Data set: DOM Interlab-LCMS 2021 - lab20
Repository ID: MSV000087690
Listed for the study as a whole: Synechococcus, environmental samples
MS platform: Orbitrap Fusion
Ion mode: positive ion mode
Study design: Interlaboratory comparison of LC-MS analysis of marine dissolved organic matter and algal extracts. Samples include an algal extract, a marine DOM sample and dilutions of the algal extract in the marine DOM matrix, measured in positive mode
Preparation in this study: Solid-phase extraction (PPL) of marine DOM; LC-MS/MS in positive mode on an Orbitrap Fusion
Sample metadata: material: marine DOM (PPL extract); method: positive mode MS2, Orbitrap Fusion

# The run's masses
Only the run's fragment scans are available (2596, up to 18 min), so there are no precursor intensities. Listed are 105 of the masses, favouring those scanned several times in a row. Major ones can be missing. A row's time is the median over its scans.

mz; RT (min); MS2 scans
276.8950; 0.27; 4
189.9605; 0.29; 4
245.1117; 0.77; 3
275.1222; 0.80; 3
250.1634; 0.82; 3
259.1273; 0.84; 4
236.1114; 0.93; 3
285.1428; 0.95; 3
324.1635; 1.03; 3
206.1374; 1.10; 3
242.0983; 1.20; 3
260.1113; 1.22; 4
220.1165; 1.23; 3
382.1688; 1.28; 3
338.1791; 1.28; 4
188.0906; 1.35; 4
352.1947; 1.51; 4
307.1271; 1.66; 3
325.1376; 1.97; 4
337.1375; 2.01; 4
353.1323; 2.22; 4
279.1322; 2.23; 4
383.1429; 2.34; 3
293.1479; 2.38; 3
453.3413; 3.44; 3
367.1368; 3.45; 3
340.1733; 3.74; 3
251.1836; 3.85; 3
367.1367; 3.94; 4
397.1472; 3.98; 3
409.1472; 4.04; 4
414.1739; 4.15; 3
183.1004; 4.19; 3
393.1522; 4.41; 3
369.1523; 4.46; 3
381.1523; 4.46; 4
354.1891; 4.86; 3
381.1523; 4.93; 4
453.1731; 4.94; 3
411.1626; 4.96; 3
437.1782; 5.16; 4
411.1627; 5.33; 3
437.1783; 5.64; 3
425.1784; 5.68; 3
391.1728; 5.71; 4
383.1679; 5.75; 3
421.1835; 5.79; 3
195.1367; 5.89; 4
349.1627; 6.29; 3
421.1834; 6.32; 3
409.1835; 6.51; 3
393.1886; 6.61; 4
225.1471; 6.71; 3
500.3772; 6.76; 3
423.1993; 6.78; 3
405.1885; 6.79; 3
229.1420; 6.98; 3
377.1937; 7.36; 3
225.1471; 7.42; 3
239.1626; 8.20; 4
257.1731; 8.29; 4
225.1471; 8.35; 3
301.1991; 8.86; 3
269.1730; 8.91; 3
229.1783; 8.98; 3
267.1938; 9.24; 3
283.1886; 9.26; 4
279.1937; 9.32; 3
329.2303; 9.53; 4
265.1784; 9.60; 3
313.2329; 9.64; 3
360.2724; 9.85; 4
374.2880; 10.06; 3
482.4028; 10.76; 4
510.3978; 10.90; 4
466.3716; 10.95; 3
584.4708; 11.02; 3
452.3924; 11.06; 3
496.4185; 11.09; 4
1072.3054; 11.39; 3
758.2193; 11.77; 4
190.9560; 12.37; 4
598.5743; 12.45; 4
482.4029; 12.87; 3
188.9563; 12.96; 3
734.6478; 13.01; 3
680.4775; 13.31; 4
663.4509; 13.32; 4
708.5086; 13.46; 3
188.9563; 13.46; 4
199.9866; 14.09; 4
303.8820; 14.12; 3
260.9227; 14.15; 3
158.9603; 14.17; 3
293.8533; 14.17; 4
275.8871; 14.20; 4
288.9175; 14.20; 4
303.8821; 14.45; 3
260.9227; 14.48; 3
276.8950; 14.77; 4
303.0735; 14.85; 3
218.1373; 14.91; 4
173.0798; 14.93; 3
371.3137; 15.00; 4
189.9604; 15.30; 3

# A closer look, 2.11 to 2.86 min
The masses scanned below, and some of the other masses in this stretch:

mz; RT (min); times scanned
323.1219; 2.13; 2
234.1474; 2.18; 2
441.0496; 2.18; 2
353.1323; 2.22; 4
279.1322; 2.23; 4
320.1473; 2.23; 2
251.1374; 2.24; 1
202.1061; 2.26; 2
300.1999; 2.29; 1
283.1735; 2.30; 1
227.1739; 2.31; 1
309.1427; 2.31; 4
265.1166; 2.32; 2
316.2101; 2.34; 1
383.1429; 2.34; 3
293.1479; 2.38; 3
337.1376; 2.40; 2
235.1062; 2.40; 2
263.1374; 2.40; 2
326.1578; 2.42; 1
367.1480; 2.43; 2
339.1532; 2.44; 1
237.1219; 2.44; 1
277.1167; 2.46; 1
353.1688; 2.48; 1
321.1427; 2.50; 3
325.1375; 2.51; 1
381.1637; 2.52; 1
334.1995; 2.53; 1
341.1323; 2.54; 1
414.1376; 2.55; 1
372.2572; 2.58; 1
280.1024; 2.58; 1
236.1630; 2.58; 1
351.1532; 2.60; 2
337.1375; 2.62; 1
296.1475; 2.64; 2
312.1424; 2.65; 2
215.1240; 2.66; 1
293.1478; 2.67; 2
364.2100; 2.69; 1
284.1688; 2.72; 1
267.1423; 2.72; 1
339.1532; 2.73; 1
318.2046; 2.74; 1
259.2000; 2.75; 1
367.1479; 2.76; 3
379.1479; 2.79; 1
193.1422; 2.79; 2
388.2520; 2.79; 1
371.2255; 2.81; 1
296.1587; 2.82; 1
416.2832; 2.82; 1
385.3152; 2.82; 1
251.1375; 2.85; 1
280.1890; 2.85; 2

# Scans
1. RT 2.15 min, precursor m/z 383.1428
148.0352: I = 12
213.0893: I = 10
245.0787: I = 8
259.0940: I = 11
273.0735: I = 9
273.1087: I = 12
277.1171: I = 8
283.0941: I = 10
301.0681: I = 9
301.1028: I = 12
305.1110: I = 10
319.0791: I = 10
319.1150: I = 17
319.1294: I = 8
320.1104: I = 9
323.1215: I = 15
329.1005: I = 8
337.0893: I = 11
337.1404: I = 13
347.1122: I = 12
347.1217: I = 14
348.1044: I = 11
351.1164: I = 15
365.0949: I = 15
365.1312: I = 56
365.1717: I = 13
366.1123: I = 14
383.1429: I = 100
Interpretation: Ion formula probably C17H23N2O8+. Estimated probability 0.84.
Peak formulas, by exact mass: 213.0893 C14H13O2+ | 245.0787 C14H13O4+ | 259.0940 C15H15O4+ | 273.0735 C15H13O5+ | 277.1171 C14H17N2O4+ | 301.0681 C16H13O6+ | 305.1110 C15H17N2O5+ | 319.0791 C16H15O7+ | 320.1104 C16H18NO6+ | 323.1215 C15H19N2O6+ | 337.0893 C16H17O8+ | 347.1217 C17H19N2O6+ | 348.1044 C17H18NO7+ | 351.1164 C16H19N2O7+ | 365.1312 C17H21N2O7+ | 383.1429 C17H23N2O8+ (precursor)

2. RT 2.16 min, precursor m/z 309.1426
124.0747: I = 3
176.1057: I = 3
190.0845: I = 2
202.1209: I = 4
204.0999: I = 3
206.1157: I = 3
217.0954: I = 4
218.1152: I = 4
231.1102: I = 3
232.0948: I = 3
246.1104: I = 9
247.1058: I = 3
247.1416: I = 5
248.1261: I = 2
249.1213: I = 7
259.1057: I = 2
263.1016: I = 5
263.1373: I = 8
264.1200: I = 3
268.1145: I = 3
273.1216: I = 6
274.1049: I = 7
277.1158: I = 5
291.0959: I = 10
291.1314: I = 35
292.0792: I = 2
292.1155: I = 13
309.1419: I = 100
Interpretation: Ion formula C15H21N2O5+; adduct and structure open. Estimated probability 1.00.
Peak formulas, by exact mass: 124.0747 C7H10NO+ | 176.1057 C11H14NO+ | 190.0845 C11H12NO2+ | 202.1209 C13H16NO+ | 204.0999 C12H14NO2+ | 206.1157 C12H16NO2+ | 217.0954 C12H13N2O2+ | 218.1152 C13H16NO2+ | 231.1102 C13H15N2O2+ | 232.0948 C13H14NO3+ | 246.1104 C14H16NO3+ | 247.1058 C13H15N2O3+ | 247.1416 C14H19N2O2+ | 248.1261 C14H18NO3+ | 249.1213 C13H17N2O3+ | 259.1057 C14H15N2O3+ | 263.1373 C14H19N2O3+ | 264.1200 C14H18NO4+ | 273.1216 C15H17N2O3+ | 274.1049 C15H16NO4+ | 277.1158 C14H17N2O4+ | 291.1314 C15H19N2O4+ | 292.1155 C15H18NO5+ | 309.1419 C15H21N2O5+ (precursor)

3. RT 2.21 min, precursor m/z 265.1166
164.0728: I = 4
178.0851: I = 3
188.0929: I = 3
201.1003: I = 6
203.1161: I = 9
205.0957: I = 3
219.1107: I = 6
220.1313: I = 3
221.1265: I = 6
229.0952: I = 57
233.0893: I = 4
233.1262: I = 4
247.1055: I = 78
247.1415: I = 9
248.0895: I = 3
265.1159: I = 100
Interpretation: Ion formula C13H17N2O4+; adduct and structure open. Estimated probability 1.00.
Peak formulas, by exact mass: 201.1003 C12H13N2O+ | 203.1161 C12H15N2O+ | 219.1107 C12H15N2O2+ | 221.1265 C12H17N2O2+ | 229.0952 C13H13N2O2+ | 233.0893 C12H13N2O3+ | 247.1055 C13H15N2O3+ | 265.1159 C13H17N2O4+ (precursor)

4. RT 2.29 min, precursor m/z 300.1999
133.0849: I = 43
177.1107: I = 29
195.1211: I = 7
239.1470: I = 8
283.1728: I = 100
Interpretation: Best structure, with high confidence: Hexaethylene glycol, OCCOCCOCCOCCOCCOCCO (C12H26O7, [M+NH4]+). Estimated probability 0.97. Likely class: Organooxygen compounds.
Peak formulas, by exact mass: 133.0849 C6H13O3+ (piece *CCOCCOCCO) | 195.1211 C8H19O5+ (piece *OCCOCCOCCOCCO) | 239.1470 C10H23O6+ (piece *OCCOCCOCCOCCOCCO) | 283.1728 C12H27O7+
Ranked candidates for C12H26O7 [M+NH4]+: Hexaethylene glycol, OCCOCCOCCOCCOCCOCCO (0.97) | something else (0.03)

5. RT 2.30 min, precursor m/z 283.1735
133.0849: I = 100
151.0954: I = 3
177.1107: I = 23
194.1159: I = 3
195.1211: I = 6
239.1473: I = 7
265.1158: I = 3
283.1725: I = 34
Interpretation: Comes out with scan 4, and together they fit one molecule, C12H26O7, as [M+NH4]+ there and [M+H]+ here. Best structure, with high confidence: Hexaethylene glycol, OCCOCCOCCOCCOCCOCCO (C12H26O7, [M+H]+). Estimated probability 0.95. Likely class: Organooxygen compounds.
Peak formulas, by exact mass: 133.0849 C6H13O3+ (piece *CCOCCOCCO) | 177.1107 C8H17O4+ (piece *CCOCCOCCOCCO) | 195.1211 C8H19O5+ (piece *OCCOCCOCCOCCO) | 239.1473 C10H23O6+ | 283.1725 C12H27O7+ (precursor)
Ranked candidates for C12H26O7 [M+H]+: Hexaethylene glycol, OCCOCCOCCOCCOCCOCCO (0.95) | something else (0.05)

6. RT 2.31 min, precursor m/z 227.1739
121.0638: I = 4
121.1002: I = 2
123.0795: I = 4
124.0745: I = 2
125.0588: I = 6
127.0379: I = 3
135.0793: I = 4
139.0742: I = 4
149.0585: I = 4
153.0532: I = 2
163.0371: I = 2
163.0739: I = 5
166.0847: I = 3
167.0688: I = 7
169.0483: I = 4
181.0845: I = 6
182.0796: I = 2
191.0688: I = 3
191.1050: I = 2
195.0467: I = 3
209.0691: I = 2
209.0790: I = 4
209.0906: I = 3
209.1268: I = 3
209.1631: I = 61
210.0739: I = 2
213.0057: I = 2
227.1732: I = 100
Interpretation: Ion formula C12H23N2O2+; adduct and structure open. Estimated probability 0.95.
Peak formulas, by exact mass: 121.0638 C8H9O+ | 123.0795 C8H11O+ | 125.0588 C7H9O2+ | 135.0793 C9H11O+ | 139.0742 C8H11O2+ | 209.1631 C12H21N2O+ | 227.1732 C12H23N2O2+ (precursor)

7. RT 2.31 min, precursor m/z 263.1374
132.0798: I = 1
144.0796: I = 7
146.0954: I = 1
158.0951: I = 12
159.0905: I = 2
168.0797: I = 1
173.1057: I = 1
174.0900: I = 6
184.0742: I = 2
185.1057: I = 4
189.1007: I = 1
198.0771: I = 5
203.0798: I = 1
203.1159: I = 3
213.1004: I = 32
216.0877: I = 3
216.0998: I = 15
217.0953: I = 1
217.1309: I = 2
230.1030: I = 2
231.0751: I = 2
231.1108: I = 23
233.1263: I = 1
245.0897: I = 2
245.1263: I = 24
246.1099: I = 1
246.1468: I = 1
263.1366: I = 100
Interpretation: Ion formula C14H19N2O3+; adduct and structure open. Estimated probability 1.00.
Peak formulas, by exact mass: 132.0798 C9H10N+ | 144.0796 C10H10N+ | 158.0951 C11H12N+ | 159.0905 C10H11N2+ | 174.0900 C11H12NO+ | 185.1057 C12H13N2+ | 198.0771 C12H10N2O+• | 203.0798 C11H11N2O2+ | 203.1159 C12H15N2O+ | 213.1004 C13H13N2O+ | 216.0998 C13H14NO2+ | 217.0953 C12H13N2O2+ | 217.1309 C13H17N2O+ | 231.1108 C13H15N2O2+ | 245.1263 C14H17N2O2+ | 263.1366 C14H19N2O3+ (precursor)

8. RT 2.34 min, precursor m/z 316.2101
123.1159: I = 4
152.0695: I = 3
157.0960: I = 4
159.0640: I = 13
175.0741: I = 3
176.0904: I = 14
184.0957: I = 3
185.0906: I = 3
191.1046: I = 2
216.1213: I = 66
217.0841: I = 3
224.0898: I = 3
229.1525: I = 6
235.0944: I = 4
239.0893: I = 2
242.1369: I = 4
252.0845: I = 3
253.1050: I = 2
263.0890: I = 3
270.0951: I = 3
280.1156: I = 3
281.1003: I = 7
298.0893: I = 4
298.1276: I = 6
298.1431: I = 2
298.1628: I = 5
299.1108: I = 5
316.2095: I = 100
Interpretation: C16H30NO5+; most likely C16H29NO5 as [M+H]+. No structure assigned. Estimated probability 0.87.
Peak formulas, by exact mass: 123.1159 C9H15+ | 152.0695 C8H10NO2+ | 159.0640 C7H11O4+ | 176.0904 C7H14NO4+ | 184.0957 C9H14NO3+ | 216.1213 C10H18NO4+ | 242.1369 C12H20NO4+ | 316.2095 C16H30NO5+ (precursor)
Ranked candidates for C16H29NO5 [M+H]+: COC(=O)CCC(=O)OCCN1C(C)(C)CC(O)CC1(C)C (0.13) | C=C(CC(=O)OC)OOCCN1C(C)(C)CC(O)CC1(C)C (0.05) | something else (0.82)

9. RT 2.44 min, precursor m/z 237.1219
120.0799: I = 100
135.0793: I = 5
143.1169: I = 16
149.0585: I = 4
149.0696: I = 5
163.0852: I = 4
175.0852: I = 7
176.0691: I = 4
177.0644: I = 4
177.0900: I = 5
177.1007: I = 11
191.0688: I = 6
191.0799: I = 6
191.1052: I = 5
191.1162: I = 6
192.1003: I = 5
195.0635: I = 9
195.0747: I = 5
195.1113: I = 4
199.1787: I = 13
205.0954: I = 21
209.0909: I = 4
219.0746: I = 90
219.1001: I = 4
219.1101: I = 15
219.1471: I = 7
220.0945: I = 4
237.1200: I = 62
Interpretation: Losses from the precursor: H2O to 219.1101, CH4O to 205.0954, C2H4O2 to 177.1007. Low-mass fragments fit 143.1169 C7H15N2O+, 120.0799 C8H10N+. Often a marker: 120.0799 (phenylalanine immonium); isomers are possible. No formula scored well. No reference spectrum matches.

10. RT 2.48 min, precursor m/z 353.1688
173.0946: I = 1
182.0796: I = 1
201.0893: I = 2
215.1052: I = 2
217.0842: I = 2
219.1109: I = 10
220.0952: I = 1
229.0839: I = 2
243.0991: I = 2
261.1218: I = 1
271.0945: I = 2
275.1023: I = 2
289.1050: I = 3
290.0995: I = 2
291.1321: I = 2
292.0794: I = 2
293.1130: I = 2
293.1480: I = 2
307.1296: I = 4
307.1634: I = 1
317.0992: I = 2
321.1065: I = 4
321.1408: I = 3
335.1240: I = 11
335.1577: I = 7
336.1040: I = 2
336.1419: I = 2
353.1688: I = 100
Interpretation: Losses from the precursor: NH3 to 336.1419, H2O to 335.1577, CH2O2 to 307.1634, C2H4O2 to 293.1480. No formula scored well. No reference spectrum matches.

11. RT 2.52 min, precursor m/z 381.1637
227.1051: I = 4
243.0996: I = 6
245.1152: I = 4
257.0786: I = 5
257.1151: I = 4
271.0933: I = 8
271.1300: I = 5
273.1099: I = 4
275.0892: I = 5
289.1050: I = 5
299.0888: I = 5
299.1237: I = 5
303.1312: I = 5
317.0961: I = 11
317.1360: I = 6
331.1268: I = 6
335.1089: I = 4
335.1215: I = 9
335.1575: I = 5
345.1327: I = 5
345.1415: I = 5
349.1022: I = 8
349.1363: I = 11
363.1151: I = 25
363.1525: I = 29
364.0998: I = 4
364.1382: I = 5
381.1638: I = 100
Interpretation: C18H25N2O7+; most likely C18H24N2O7 as [M+H]+. No structure assigned. A better scan would help confirm this. Estimated probability 0.81.
Peak formulas, by exact mass: 227.1051 C15H15O2+ | 243.0996 C15H15O3+ | 245.1152 C15H17O3+ | 257.0786 C15H13O4+ | 257.1151 C16H17O3+ | 271.1300 C17H19O3+ | 273.1099 C16H17O4+ | 275.0892 C15H15O5+ | 289.1050 C16H17O5+ | 299.0888 C17H15O5+ | 303.1312 C16H19N2O4+ | 331.1268 C17H19N2O5+ | 335.1089 C17H19O7+ | 335.1215 C16H19N2O6+ | 335.1575 C17H23N2O5+ | 345.1415 C18H21N2O5+ | 349.1363 C17H21N2O6+ | 363.1525 C18H23N2O6+ | 381.1638 C18H25N2O7+ (precursor)

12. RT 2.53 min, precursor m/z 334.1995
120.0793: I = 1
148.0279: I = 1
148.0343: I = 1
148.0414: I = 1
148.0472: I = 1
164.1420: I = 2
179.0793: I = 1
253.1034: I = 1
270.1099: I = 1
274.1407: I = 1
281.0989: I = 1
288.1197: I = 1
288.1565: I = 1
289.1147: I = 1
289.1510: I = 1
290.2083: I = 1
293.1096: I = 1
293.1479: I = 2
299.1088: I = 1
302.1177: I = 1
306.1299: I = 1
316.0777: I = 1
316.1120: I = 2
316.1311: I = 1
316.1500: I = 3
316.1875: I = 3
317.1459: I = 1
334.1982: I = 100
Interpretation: Losses from the precursor: H2O to 316.1875, CO2 to 290.2083, C2H6O to 288.1565. Low-mass fragments fit 164.1420 C11H18N+. No formula scored well. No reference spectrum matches.

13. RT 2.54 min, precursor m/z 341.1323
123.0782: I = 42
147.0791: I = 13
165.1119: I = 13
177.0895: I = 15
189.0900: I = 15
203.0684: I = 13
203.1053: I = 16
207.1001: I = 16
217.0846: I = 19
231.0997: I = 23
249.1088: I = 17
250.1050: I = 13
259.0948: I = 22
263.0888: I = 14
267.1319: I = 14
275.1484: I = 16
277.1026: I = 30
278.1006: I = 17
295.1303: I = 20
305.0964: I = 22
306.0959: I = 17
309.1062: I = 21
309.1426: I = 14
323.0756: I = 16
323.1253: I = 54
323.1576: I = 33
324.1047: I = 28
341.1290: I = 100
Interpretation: Losses from the precursor: NH3 to 324.1047, CH4O to 309.1062, H2O + NH3 to 306.0959, C2H2O3 to 267.1319. Low-mass fragments fit 165.1119 C8H13N4+. No formula scored well. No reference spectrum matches.

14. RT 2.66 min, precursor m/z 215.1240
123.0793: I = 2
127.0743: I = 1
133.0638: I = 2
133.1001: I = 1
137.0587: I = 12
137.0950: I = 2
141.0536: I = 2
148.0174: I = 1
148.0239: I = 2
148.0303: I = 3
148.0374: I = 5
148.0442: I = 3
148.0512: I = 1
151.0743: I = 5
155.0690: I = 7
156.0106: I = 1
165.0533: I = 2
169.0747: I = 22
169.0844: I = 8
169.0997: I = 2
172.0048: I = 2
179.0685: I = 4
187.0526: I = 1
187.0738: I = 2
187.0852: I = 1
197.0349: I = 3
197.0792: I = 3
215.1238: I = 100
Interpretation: Low-mass fragments fit 155.0690 C8H11O3+, 141.0536 C7H9O3+. No formula scored well. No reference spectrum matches.

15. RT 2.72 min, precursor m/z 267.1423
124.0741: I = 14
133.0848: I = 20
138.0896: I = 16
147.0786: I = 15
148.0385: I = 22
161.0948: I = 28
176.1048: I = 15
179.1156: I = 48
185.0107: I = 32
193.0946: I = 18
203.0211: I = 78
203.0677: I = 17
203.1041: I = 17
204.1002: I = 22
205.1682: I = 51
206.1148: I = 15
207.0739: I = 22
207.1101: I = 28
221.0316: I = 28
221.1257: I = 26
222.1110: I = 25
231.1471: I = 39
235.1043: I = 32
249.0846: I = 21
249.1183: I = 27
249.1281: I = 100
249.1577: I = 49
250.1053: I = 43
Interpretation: Ion formula probably C11H23O7+.

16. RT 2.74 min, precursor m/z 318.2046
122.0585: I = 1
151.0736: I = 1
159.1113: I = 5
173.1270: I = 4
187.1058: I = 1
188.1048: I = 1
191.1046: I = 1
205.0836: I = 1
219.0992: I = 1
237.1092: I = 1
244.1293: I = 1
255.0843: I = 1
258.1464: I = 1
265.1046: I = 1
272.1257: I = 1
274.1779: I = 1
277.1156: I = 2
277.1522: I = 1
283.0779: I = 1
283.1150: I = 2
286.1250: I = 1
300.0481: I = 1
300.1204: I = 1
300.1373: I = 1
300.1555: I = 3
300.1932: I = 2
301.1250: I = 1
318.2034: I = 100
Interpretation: Ion formula probably C19H28NO3+.

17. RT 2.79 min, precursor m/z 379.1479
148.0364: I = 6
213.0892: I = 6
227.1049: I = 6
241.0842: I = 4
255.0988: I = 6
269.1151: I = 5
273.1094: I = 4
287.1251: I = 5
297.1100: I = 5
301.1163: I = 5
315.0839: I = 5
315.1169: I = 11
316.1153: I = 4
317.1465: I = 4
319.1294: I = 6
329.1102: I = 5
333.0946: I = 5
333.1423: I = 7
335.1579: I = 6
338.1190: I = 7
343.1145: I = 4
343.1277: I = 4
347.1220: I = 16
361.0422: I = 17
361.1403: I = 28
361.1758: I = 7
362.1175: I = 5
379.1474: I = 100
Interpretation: Ion formula probably C18H23N2O7+. Estimated probability 0.67.
Peak formulas, by exact mass: 213.0892 C14H13O2+ | 227.1049 C15H15O2+ | 241.0842 C15H13O3+ | 255.0988 C16H15O3+ | 269.1151 C17H17O3+ | 273.1094 C16H17O4+ | 287.1251 C17H19O4+ | 301.1163 C16H17N2O4+ | 315.0839 C17H15O6+ | 315.1169 C13H19N2O7+ | 316.1153 C17H18NO5+ | 317.1465 C17H21N2O4+ | 329.1102 C17H17N2O5+ | 333.0946 C17H17O7+ | 333.1423 C17H21N2O5+ | 335.1579 C17H23N2O5+ | 347.1220 C17H19N2O6+ | 379.1474 C18H23N2O7+ (precursor)

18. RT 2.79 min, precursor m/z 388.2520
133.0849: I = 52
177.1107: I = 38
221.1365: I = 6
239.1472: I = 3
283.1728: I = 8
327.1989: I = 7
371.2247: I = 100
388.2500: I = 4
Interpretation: Likely Octaethylene glycol, OCCOCCOCCOCCOCCOCCOCCOCCO (C16H34O9, [M+NH4]+). Estimated probability 0.86. Likely class: Organooxygen compounds.
Peak formulas, by exact mass: 133.0849 C6H13O3+ (piece *CCOCCOCCO) | 177.1107 C8H17O4+ (piece *CCOCCOCCOCCO) | 283.1728 C12H27O7+ (piece *OCCOCCOCCOCCOCCOCCO) | 327.1989 C14H31O8+ (piece *OCCOCCOCCOCCOCCOCCOCCO) | 371.2247 C16H35O9+ | 388.2500 C16H38NO9+ (precursor)
Ranked candidates for C16H34O9 [M+NH4]+: Octaethylene glycol, OCCOCCOCCOCCOCCOCCOCCOCCO (0.86) | something else (0.14)

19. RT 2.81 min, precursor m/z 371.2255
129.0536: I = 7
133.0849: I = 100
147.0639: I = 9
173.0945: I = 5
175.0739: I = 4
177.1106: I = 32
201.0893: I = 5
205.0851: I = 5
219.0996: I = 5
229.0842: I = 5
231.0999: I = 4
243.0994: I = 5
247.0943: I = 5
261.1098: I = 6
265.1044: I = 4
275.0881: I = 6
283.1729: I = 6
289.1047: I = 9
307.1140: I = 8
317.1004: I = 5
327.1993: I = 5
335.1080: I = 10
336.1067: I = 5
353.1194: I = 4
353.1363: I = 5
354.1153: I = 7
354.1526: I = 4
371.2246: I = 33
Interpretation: Comes out with scan 18, and the two masses fit one molecule, C16H34O9, as [M+NH4]+ there and [M+H]+ here. Tentatively Octaethylene glycol, OCCOCCOCCOCCOCCOCCOCCOCCO (C16H34O9, [M+H]+). Estimated probability 0.52.
Peak formulas, by exact mass: 129.0536 C6H9O3+ | 133.0849 C6H13O3+ | 147.0639 C6H11O4+ | 173.0945 C12H13O+ | 177.1106 C8H17O4+ | 201.0893 C13H13O2+ | 283.1729 C12H27O7+ | 327.1993 C14H31O8+ | 371.2246 C16H35O9+ (precursor)
Ranked candidates for C16H34O9 [M+H]+: Octaethylene glycol, OCCOCCOCCOCCOCCOCCOCCOCCO (0.52) | something else (0.48)

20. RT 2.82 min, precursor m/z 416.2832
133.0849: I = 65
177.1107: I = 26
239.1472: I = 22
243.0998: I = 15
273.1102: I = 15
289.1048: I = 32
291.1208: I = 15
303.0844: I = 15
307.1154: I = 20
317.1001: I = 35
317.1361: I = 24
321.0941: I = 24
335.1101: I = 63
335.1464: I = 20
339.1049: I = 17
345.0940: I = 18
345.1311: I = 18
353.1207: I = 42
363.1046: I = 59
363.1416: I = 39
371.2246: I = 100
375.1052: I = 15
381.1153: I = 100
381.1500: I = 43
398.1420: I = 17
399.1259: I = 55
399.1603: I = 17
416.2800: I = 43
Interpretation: Ion formula C18H42NO9+; adduct and structure open. A better scan would help confirm this.

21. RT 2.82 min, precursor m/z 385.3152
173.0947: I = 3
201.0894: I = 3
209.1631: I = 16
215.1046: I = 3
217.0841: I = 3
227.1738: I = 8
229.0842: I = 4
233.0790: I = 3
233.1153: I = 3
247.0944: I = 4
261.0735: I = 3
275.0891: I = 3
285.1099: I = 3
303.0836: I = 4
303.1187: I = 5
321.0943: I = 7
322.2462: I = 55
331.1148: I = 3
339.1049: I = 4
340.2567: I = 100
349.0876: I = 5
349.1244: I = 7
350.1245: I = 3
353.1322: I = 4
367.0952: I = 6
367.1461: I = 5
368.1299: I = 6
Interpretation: Losses from the precursor: C2H7N to 340.2567. Formula candidates: C20H41N4O3+ 0.12. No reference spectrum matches.

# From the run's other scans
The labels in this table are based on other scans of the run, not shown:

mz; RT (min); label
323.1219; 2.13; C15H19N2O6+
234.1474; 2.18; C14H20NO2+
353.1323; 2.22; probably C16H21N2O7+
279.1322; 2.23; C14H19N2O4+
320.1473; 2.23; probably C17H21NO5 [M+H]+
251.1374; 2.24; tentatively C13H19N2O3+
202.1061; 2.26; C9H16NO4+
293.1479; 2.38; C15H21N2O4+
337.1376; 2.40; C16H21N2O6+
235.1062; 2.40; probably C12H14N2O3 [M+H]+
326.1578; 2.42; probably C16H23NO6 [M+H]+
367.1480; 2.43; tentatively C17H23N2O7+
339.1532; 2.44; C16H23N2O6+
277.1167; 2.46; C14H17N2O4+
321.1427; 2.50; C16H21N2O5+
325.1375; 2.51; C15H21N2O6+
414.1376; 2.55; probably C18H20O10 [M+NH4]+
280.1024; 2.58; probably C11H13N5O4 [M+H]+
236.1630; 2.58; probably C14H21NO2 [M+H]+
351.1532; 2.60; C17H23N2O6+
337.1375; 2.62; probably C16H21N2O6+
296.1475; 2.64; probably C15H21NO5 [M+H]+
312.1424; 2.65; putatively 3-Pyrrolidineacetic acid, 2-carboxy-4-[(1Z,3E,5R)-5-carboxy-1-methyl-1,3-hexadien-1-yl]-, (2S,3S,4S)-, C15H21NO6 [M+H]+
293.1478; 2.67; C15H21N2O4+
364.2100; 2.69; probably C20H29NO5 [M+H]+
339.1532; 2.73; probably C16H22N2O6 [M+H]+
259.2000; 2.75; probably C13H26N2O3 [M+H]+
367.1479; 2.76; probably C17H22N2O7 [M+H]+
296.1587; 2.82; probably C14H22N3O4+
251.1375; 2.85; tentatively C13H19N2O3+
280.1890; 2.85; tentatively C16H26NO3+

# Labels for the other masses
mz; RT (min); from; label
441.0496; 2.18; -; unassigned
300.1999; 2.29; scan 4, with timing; probably [M+NH4]+ of the molecule that gives 283.1735 (Hexaethylene glycol), usually a lab contaminant
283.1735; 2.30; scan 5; Hexaethylene glycol, C12H26O7 [M+H]+, usually a lab contaminant
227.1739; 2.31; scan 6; C12H23N2O2+
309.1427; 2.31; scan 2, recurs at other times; C15H21N2O5+ (perhaps background, or a peak's tail)
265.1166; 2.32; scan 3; C13H17N2O4+
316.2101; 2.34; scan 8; probably C16H29NO5 [M+H]+
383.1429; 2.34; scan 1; tentatively C17H23N2O8+
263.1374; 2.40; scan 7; C14H19N2O3+
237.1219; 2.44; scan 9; unassigned
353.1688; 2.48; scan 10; unassigned
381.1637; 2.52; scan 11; probably C18H24N2O7 [M+H]+
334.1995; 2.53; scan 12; unassigned
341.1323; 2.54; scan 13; unassigned
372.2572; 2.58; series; likely an ethoxylated polymer, one of a series with steps of C2H4O
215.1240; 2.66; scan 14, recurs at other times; unassigned (perhaps background, or a peak's tail)
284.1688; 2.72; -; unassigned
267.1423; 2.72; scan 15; tentatively C11H23O7+
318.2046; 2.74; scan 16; tentatively C19H28NO3+
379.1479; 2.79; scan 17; tentatively C18H23N2O7+
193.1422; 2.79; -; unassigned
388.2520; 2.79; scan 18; likely Octaethylene glycol, C16H34O9 [M+NH4]+, usually a lab contaminant
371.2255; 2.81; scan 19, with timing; probably [M+H]+ of the molecule that gives 388.2520 (likely Octaethylene glycol), usually a lab contaminant
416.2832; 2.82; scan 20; probably C18H42NO9+, in a PEG-type series, so probably a contaminant
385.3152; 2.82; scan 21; unassigned

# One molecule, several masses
- At 2.30 min, 2 masses probably come from one molecule, Hexaethylene glycol (C12H26O7), usually a lab contaminant: 283.1735 [M+H]+ and 300.1999 [M+NH4]+.
- At 2.79 min, 2 masses probably come from one molecule, likely Octaethylene glycol (C16H34O9), usually a lab contaminant: 388.2520 [M+NH4]+ and 371.2255 [M+H]+.